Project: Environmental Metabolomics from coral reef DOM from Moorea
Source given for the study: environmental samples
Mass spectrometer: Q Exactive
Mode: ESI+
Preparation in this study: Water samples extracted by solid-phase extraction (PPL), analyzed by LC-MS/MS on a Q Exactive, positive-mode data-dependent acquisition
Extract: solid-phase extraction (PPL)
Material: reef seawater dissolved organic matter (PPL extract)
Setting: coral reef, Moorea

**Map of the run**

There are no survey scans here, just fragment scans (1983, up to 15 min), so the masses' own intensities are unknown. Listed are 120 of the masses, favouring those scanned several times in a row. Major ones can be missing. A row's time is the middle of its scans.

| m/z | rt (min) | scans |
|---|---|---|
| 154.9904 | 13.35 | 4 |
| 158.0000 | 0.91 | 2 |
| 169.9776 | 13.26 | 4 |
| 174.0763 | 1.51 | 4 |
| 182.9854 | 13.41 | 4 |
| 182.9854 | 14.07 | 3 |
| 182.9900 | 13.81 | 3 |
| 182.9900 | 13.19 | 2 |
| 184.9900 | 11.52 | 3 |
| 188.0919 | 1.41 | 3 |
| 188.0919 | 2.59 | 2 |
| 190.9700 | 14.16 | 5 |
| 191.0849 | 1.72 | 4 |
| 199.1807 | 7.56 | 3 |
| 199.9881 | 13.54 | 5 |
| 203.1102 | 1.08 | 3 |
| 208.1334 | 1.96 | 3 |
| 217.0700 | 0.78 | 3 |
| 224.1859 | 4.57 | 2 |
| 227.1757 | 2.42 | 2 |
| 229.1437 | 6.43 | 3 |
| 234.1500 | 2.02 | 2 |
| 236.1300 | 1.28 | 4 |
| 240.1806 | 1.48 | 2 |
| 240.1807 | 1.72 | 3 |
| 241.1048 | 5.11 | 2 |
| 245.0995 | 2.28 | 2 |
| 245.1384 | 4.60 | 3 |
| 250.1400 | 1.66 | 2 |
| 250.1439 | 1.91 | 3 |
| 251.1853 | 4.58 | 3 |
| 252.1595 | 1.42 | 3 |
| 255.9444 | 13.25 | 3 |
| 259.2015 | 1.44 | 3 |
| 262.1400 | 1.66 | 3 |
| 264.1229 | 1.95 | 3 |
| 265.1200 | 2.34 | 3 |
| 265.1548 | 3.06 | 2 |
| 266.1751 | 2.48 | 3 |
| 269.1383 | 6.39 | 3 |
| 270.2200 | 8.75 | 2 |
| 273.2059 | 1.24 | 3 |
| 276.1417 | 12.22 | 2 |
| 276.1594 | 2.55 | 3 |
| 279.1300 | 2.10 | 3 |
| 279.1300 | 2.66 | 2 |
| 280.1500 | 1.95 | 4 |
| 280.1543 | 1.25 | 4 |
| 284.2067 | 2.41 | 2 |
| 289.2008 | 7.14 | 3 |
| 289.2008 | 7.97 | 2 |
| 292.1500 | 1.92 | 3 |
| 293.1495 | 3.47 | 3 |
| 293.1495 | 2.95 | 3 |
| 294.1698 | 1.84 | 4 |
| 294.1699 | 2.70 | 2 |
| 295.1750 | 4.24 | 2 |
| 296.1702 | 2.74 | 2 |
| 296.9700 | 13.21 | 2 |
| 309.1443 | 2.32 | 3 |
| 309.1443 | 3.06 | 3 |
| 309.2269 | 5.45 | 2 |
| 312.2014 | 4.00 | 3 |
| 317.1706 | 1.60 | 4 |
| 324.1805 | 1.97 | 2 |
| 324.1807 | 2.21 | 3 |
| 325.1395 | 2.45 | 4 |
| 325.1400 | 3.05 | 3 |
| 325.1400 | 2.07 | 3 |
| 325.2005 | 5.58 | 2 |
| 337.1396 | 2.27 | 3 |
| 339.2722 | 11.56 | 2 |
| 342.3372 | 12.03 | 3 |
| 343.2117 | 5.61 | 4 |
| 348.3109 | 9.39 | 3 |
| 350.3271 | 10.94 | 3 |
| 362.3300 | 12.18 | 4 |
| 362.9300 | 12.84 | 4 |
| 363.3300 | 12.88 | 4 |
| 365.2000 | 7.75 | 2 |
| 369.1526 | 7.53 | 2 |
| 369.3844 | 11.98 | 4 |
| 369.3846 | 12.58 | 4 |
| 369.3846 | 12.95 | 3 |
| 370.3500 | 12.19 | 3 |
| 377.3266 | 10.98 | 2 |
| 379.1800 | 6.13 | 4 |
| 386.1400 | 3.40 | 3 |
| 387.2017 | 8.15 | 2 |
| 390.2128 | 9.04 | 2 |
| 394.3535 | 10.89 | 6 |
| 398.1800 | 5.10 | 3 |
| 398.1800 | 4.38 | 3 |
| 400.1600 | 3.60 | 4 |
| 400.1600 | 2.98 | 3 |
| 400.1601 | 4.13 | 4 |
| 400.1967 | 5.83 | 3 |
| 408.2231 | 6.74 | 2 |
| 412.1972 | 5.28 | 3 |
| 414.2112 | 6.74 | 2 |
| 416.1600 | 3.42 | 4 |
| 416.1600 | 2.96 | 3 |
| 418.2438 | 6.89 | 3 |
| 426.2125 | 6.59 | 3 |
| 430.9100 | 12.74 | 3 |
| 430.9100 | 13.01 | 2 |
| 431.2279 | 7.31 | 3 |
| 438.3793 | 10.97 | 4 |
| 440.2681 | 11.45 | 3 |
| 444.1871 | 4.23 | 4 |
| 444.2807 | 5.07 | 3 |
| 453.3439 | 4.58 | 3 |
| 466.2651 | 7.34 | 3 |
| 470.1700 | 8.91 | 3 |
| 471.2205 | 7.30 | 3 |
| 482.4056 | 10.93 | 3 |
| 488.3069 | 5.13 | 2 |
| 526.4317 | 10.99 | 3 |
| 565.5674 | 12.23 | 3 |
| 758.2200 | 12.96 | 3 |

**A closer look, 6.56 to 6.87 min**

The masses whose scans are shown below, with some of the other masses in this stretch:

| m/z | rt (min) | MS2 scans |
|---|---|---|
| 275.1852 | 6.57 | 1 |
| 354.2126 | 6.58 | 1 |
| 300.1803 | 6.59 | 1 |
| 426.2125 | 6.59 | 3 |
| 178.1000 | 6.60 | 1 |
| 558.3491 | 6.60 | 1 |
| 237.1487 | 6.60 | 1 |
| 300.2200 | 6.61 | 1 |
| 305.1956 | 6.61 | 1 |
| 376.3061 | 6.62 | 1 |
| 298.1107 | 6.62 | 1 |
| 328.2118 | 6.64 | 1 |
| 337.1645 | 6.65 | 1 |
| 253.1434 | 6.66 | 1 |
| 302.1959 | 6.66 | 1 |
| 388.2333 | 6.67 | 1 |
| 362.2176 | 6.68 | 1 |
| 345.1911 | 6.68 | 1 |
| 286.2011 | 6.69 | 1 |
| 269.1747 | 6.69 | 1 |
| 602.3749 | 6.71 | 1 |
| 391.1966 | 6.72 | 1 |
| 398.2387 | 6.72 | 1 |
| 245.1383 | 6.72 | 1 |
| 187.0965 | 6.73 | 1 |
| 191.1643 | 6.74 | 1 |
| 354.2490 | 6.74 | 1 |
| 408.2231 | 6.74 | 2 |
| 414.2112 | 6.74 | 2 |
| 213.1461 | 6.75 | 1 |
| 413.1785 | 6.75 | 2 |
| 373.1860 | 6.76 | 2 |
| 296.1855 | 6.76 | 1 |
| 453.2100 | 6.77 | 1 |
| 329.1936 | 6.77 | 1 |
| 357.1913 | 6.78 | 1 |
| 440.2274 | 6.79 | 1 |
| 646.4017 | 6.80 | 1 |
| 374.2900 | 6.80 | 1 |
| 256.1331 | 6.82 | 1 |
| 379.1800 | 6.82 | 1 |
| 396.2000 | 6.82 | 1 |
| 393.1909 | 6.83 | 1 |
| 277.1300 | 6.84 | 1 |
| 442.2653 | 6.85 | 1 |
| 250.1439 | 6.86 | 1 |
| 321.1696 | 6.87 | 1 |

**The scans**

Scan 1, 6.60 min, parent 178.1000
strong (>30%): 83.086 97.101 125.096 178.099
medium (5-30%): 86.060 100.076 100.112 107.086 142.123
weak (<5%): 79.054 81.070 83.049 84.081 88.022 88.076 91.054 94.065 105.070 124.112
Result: [M+H]+ of C8H16ClNO; best candidate, uncertain: 8-chlorooctanamide, NC(=O)CCCCCCCCl. Class: Fatty Acyls.
Candidates for C8H16ClNO [M+H]+, with the chance of each:
- 8-chlorooctanamide, NC(=O)CCCCCCCCl (64%)
- not listed (36%)
Assigned peaks:
- 79.054 = C6H7+
- 81.070 = C6H9+
- 83.086 = C6H11+
- 86.060 = C4H8NO+
- 97.101 = C7H13+
- 100.076 = C5H10NO+
- 100.112 = C6H14N+
- 142.123 = C8H16NO+
- 178.099 = C8H17ClNO+ precursor

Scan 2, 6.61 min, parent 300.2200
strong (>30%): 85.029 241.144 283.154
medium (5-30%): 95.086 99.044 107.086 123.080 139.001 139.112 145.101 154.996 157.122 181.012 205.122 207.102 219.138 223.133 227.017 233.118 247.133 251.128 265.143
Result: Low-mass fragments fit 107.086 C8H11+, 99.044 C5H7O2+, 95.086 C7H11+, 85.029 C4H5O2+.

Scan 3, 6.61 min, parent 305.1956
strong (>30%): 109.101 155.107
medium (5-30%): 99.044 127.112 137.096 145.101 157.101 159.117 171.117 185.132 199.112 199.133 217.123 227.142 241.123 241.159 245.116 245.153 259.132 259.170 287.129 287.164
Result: Ion C15H29O6+, likely [M+H]+ of C15H28O6; structure open. A better scan would help confirm this.
Assigned peaks:
- 99.044 = C5H7O2+
- 109.101 = C8H13+
- 127.112 = C8H15O+
- 137.096 = C9H13O+
- 145.101 = C11H13+
- 155.107 = C9H15O2+
- 157.101 = C12H13+
- 159.117 = C12H15+
- 171.117 = C13H15+
- 185.132 = C14H17+
- 199.133 = C11H19O3+
- 217.123 = C14H17O2+

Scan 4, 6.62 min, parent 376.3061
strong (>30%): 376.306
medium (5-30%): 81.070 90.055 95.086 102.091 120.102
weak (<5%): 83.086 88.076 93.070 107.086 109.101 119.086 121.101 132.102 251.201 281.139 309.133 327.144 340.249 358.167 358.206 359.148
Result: Best ion formula, uncertain: C20H42NO5+.
Assigned peaks:
- 81.070 = C6H9+
- 83.086 = C6H11+
- 88.076 = C4H10NO+
- 90.055 = C3H8NO2+
- 93.070 = C7H9+
- 95.086 = C7H11+
- 102.091 = C5H12NO+
- 107.086 = C8H11+
- 109.101 = C8H13+
- 119.086 = C9H11+
- 120.102 = C5H14NO2+
- 121.101 = C9H13+
- 132.102 = C6H14NO2+
- 376.306 = C20H42NO5+ precursor

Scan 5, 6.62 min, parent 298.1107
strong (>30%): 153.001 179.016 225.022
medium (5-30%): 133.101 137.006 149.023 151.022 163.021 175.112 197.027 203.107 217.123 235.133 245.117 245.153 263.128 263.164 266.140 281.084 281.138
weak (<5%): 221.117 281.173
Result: Best ion formula, uncertain: C14H20NO4S+.
Assigned peaks:
- 133.101 = C10H13+
- 137.006 = C7H5OS+
- 149.023 = C8H5O3+
- 151.022 = C8H7OS+
- 153.001 = C7H5O2S+
- 163.021 = C9H7OS+
- 175.112 = C12H15O+
- 179.016 = C9H7O2S+
- 197.027 = C9H9O3S+
- 203.107 = C13H15O2+
- 217.123 = C14H17O2+
- 221.117 = C13H17O3+
- 225.022 = C10H9O4S+
- 235.133 = C14H19O3+
- 266.140 = C14H20NO4+
- 281.084 = C14H17O4S+

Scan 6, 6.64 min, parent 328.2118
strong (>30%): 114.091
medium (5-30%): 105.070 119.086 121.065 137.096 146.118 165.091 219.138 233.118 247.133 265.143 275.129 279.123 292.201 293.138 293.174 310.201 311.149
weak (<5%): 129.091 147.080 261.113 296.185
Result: Best ion formula, uncertain: C17H30NO5+. This ion alone may not settle the call.
Assigned peaks:
- 105.070 = C8H9+
- 114.091 = C6H12NO+
- 119.086 = C9H11+
- 121.065 = C8H9O+
- 129.091 = C7H13O2+
- 137.096 = C9H13O+
- 146.118 = C7H16NO2+
- 147.080 = C10H11O+
- 165.091 = C10H13O2+
- 219.138 = C14H19O2+
- 233.118 = C14H17O3+
- 247.133 = C15H19O3+
- 265.143 = C15H21O4+
- 293.174 = C17H25O4+
- 310.201 = C17H28NO4+

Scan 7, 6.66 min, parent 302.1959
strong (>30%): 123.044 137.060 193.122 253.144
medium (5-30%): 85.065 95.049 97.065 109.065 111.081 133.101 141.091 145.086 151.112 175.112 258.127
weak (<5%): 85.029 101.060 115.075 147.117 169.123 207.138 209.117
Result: Ion C15H28NO5+, likely [M+NH4]+ of C15H24O5; structure open.
Assigned peaks:
- 85.065 = C5H9O+
- 95.049 = C6H7O+
- 97.065 = C6H9O+
- 101.060 = C5H9O2+
- 109.065 = C7H9O+
- 111.081 = C7H11O+
- 115.075 = C6H11O2+
- 123.044 = C7H7O2+
- 133.101 = C10H13+
- 137.060 = C8H9O2+
- 141.091 = C8H13O2+
- 145.086 = C7H13O3+
- 147.117 = C11H15+
- 151.112 = C10H15O+
- 169.123 = C10H17O2+
- 175.112 = C12H15O+
- 193.122 = C12H17O2+
- 207.138 = C13H19O2+
- 209.117 = C12H17O3+
- 253.144 = C14H21O4+

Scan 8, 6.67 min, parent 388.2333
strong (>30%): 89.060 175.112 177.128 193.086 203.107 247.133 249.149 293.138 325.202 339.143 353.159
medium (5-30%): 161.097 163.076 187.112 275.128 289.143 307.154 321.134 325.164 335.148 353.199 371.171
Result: Best ion formula, uncertain: C19H34NO7+. This ion alone may not settle the call.
Assigned peaks:
- 89.060 = C4H9O2+
- 161.097 = C11H13O+
- 163.076 = C10H11O2+
- 175.112 = C12H15O+
- 177.128 = C12H17O+
- 187.112 = C13H15O+
- 193.086 = C11H13O3+
- 203.107 = C13H15O2+
- 275.128 = C16H19O4+
- 289.143 = C17H21O4+
- 293.138 = C16H21O5+
- 307.154 = C17H23O5+
- 325.164 = C17H25O6+
- 325.202 = C18H29O5+

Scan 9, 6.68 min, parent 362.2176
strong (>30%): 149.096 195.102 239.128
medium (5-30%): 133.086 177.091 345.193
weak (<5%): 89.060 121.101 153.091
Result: Best ion formula, uncertain: C17H32NO7+. This ion alone may not settle the call.
Assigned peaks:
- 133.086 = C6H13O3+
- 149.096 = C10H13O+
- 177.091 = C11H13O2+
- 195.102 = C11H15O3+

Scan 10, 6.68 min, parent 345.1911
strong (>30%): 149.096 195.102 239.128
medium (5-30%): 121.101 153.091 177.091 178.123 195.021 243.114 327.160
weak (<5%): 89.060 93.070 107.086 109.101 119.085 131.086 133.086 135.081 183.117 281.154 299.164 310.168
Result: Best ion formula, uncertain: C17H29O7+.
Assigned peaks:
- 93.070 = C7H9+
- 121.101 = C9H13+
- 149.096 = C10H13O+
- 153.091 = C9H13O2+
- 177.091 = C11H13O2+
- 195.102 = C11H15O3+
- 239.128 = C13H19O4+

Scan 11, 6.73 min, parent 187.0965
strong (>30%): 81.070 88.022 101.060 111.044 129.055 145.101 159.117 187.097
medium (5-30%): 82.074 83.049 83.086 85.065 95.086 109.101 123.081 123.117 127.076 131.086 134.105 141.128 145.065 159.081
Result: Ion formula C9H15O4+; adduct and structure open. Possibly formed in the source.
Assigned peaks:
- 81.070 = C6H9+
- 83.049 = C5H7O+
- 83.086 = C6H11+
- 85.065 = C5H9O+
- 95.086 = C7H11+
- 101.060 = C5H9O2+
- 109.101 = C8H13+
- 111.044 = C6H7O2+
- 123.081 = C8H11O+
- 127.076 = C7H11O2+
- 129.055 = C6H9O3+
- 187.097 = C9H15O4+ precursor

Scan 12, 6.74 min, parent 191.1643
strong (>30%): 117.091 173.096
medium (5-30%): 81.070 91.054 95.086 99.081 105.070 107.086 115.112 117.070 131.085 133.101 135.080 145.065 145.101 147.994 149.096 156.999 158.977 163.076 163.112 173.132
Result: Ion C10H23O3+, likely [M+H]+ of C10H22O3; structure open.

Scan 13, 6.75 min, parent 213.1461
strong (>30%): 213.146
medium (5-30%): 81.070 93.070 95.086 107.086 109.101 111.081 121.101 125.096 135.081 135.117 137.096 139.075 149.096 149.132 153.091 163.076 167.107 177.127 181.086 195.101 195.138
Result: Elutes with scan 12, and together they fit one molecule, C10H22O3, as [M+H]+ there and [M+Na]+ here. That would make the ion C10H22NaO3+.

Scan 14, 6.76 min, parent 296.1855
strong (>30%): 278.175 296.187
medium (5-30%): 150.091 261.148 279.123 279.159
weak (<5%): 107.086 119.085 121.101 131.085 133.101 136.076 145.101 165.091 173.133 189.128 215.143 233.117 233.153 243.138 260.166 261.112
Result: Ion formula C16H26NO4+; adduct and structure open.
Assigned peaks:
- 150.091 = C9H12NO+
- 165.091 = C10H13O2+
- 233.117 = C14H17O3+
- 233.153 = C15H21O2+
- 243.138 = C16H19O2+
- 261.148 = C16H21O3+
- 278.175 = C16H24NO3+
- 279.159 = C16H23O4+
- 296.187 = C16H26NO4+ precursor

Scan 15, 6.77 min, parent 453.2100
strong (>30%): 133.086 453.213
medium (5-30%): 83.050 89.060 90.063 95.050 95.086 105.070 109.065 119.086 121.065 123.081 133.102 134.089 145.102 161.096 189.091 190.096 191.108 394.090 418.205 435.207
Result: Low-mass fragments fit 133.102 C10H13+, 133.086 C6H13O3+, 123.081 C8H11O+, 121.065 C8H9O+, 119.086 C9H11+, 109.065 C7H9O+, 105.070 C8H9+, 95.050 C6H7O+, 89.060 C4H9O2+, 83.050 C5H7O+.

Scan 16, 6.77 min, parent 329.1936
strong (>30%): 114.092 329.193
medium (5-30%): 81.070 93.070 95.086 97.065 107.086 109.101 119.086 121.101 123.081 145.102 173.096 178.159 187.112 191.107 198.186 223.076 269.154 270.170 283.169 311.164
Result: Best ion formula, uncertain: C13H25N6O4+. The call may need more than this one scan.
Candidates for C13H24N6O4 [M+H]+, with the chance of each:
- H-Gly-Pro-Arg-OH, NCC(=O)N1CCCC1C(=O)NC(CCCN=C(N)N)C(=O)O (35%)
- not listed (65%)
Assigned peaks:
- 81.070 = C6H9+
- 93.070 = C7H9+
- 95.086 = C7H11+
- 97.065 = C6H9O+
- 107.086 = C8H11+
- 109.101 = C8H13+
- 114.092 = C6H12NO+
- 119.086 = C9H11+
- 121.101 = C9H13+
- 123.081 = C8H11O+
- 329.193 = C13H25N6O4+ precursor

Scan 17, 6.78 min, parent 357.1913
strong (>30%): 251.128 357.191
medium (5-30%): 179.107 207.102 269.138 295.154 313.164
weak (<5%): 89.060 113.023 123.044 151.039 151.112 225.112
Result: Ion formula C18H29O7+; adduct and structure open. This ion alone may not settle the call.
Assigned peaks:
- 113.023 = C5H5O3+
- 151.039 = C8H7O3+
- 151.112 = C10H15O+
- 179.107 = C11H15O2+
- 207.102 = C12H15O3+
- 225.112 = C12H17O4+
- 251.128 = C14H19O4+
- 269.138 = C14H21O5+
- 295.154 = C16H23O5+
- 313.164 = C16H25O6+
- 357.191 = C18H29O7+ precursor

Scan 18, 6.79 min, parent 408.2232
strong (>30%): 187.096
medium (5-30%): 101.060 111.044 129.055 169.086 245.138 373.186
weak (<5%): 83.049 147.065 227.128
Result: Ion C18H34NO9+, likely [M+NH4]+ of C18H30O9; structure open. Class: Carboxylic acids and derivatives.
Candidates for C18H30O9 [M+NH4]+, with the chance of each:
- CC(COC(=O)CCCCC(=O)O)OCC(C)OC(=O)CCCCC(=O)O (19%)
- CC(COCC(C)OC(=O)CCCCC(=O)O)OC(=O)CCCCC(=O)O (in silico) (8%)
- not listed (73%)
Assigned peaks:
- 101.060 = C5H9O2+
- 111.044 = C6H7O2+
- 129.055 = C6H9O3+
- 169.086 = C9H13O3+
- 187.096 = C9H15O4+
- 245.138 = C12H21O5+
- 373.186 = C18H29O8+

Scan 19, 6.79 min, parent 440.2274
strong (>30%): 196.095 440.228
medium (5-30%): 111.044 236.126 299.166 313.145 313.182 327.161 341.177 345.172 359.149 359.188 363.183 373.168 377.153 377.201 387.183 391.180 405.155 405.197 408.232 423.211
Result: Ion formula C22H34NO8+; adduct and structure open. A better scan would help confirm this.

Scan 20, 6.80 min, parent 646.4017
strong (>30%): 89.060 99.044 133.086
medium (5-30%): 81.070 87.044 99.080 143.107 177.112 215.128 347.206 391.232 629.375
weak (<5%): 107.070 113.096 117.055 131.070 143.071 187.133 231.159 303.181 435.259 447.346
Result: Ion C29H60NO14+, likely [M+NH4]+ of C29H56O14; structure open.
Candidates for C29H56O14 [M+NH4]+, with the chance of each:
- C#CCOCCOCCOCCOCCOCCOCCOCCOCCOCCOCCOCCOCCOCCO (21%)
- not listed (79%)
Assigned peaks:
- 81.070 = C6H9+
- 87.044 = C4H7O2+
- 89.060 = C4H9O2+
- 99.044 = C5H7O2+
- 99.080 = C6H11O+
- 131.070 = C6H11O3+
- 133.086 = C6H13O3+
- 143.107 = C8H15O2+
- 177.112 = C8H17O4+
- 187.133 = C10H19O3+
- 215.128 = C11H19O4+
- 347.206 = C17H31O7+
- 629.375 = C29H57O14+

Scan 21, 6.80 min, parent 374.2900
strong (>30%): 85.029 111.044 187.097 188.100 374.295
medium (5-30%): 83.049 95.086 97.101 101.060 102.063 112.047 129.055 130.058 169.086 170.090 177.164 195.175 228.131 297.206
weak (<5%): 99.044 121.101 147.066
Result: Level 3: CAR 13:0;O | C20H39NO5 | [M+H]+. Only the carbons, unsaturation and extra oxygens of the chain are known.
Assigned peaks:
- 83.049 = C5H7O+
- 85.029 = C4H5O2+
- 95.086 = C7H11+
- 97.101 = C7H13+
- 99.044 = C5H7O2+
- 101.060 = C5H9O2+
- 111.044 = C6H7O2+
- 121.101 = C9H13+
- 129.055 = C6H9O3+
- 147.066 = C6H11O4+
- 169.086 = C9H13O3+
- 177.164 = C13H21+
- 187.097 = C9H15O4+
- 195.175 = C13H23O+
- 297.206 = C17H29O4+
- 374.295 = C20H40NO5+ precursor

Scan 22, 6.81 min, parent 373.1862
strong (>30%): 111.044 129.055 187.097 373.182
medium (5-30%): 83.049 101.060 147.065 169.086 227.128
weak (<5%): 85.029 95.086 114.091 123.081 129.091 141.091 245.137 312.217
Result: Comes out with scan 18, and together they fit one molecule, C18H30O9, as [M+NH4]+ there and [M+H-H2O]+ here. Going by this scan only: The ion at 187.097 would be the monomer if this is a proton-bound dimer. Losses from the precursor: C6H10O4 to 227.128. Candidate ion formulas, none certain: C18H29O8+, score 0.69. Assuming C18H29O8+: peaks explained: 227.128 C12H19O4+, 187.097 C9H15O4+, 169.086 C9H13O3+, 147.065 C6H11O4+, 129.091 C7H13O2+, 129.055 C6H9O3+, 111.044 C6H7O2+, 101.060 C5H9O2+, 95.086 C7H11+, 83.049 C5H7O+.

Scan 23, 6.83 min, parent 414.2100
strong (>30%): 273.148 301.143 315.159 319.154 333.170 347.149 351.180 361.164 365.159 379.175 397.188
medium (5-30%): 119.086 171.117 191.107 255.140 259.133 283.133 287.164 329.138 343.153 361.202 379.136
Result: Best ion formula, uncertain: C18H33NNaO8+. This ion alone may not settle the call.

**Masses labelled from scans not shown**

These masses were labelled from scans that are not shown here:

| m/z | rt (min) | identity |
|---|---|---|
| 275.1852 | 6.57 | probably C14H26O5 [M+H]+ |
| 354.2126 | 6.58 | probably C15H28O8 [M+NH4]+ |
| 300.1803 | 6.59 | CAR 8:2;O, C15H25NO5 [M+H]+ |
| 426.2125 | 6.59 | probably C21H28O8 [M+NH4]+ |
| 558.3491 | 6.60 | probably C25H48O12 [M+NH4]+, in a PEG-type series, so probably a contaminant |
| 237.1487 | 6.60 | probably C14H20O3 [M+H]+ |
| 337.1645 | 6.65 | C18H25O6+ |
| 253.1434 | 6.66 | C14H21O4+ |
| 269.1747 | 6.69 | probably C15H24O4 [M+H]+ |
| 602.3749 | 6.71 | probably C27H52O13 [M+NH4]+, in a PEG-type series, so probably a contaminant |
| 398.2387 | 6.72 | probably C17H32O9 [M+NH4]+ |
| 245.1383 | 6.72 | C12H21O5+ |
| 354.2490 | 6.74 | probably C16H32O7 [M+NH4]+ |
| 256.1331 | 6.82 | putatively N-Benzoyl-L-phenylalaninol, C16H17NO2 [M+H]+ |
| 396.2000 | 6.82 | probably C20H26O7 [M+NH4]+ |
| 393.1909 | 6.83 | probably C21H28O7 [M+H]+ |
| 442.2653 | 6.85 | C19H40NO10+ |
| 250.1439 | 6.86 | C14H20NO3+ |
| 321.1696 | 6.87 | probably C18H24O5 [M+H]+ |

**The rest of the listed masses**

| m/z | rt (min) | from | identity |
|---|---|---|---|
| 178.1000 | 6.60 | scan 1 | tentatively 8-chlorooctanamide, C8H16ClNO [M+H]+ |
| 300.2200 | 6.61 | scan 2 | unassigned |
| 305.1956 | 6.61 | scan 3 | probably C15H28O6 [M+H]+ |
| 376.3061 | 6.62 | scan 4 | tentatively C20H42NO5+ |
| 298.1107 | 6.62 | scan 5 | tentatively C14H20NO4S+ |
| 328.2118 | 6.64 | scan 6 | tentatively C17H30NO5+ |
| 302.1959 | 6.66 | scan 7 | probably C15H24O5 [M+NH4]+ |
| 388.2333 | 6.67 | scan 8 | tentatively C19H34NO7+ |
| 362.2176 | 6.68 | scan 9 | tentatively C17H32NO7+ |
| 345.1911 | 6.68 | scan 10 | tentatively C17H29O7+ |
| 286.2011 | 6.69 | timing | probably [M+NH4]+ of the molecule that gives 269.1747 (C15H24O4) |
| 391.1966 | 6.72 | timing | probably [M+H]+ of the molecule that gives 408.2231 (C18H30O9) |
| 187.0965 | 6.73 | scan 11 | C9H15O4+ |
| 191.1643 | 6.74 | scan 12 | probably C10H22O3 [M+H]+ |
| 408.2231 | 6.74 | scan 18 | probably C18H30O9 [M+NH4]+ |
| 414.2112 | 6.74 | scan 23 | tentatively C18H33NNaO8+ |
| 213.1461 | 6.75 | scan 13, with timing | probably [M+Na]+ of the molecule that gives 191.1643 (C10H22O3) |
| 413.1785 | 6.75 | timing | probably [M+Na]+ of the molecule that gives 408.2231 (C18H30O9) |
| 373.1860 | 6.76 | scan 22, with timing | probably [M+H-H2O]+ of the molecule that gives 408.2231 (C18H30O9) |
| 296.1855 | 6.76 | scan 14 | C16H26NO4+ |
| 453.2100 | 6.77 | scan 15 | unassigned |
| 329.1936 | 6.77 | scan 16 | tentatively C13H25N6O4+ |
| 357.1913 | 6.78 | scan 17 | probably C18H29O7+ |
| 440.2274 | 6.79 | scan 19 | probably C22H34NO8+ |
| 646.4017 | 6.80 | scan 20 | probably C29H56O14 [M+NH4]+, in a PEG-type series, so probably a contaminant |
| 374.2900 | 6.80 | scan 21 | CAR 13:0;O, C20H39NO5 [M+H]+ |
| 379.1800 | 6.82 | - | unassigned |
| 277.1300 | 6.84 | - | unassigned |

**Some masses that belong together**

- At 6.69 min, 2 masses probably come from one molecule, C15H24O4: 269.1747 [M+H]+ and 286.2011 [M+NH4]+.
- At 6.74 min, 2 masses probably come from one molecule, C10H22O3: 191.1643 [M+H]+ and 213.1461 [M+Na]+.
- At 6.74 min, 4 masses probably come from one molecule, C18H30O9: 408.2231 [M+NH4]+, 391.1966 [M+H]+, 413.1785 [M+Na]+ and 373.1860 [M+H-H2O]+.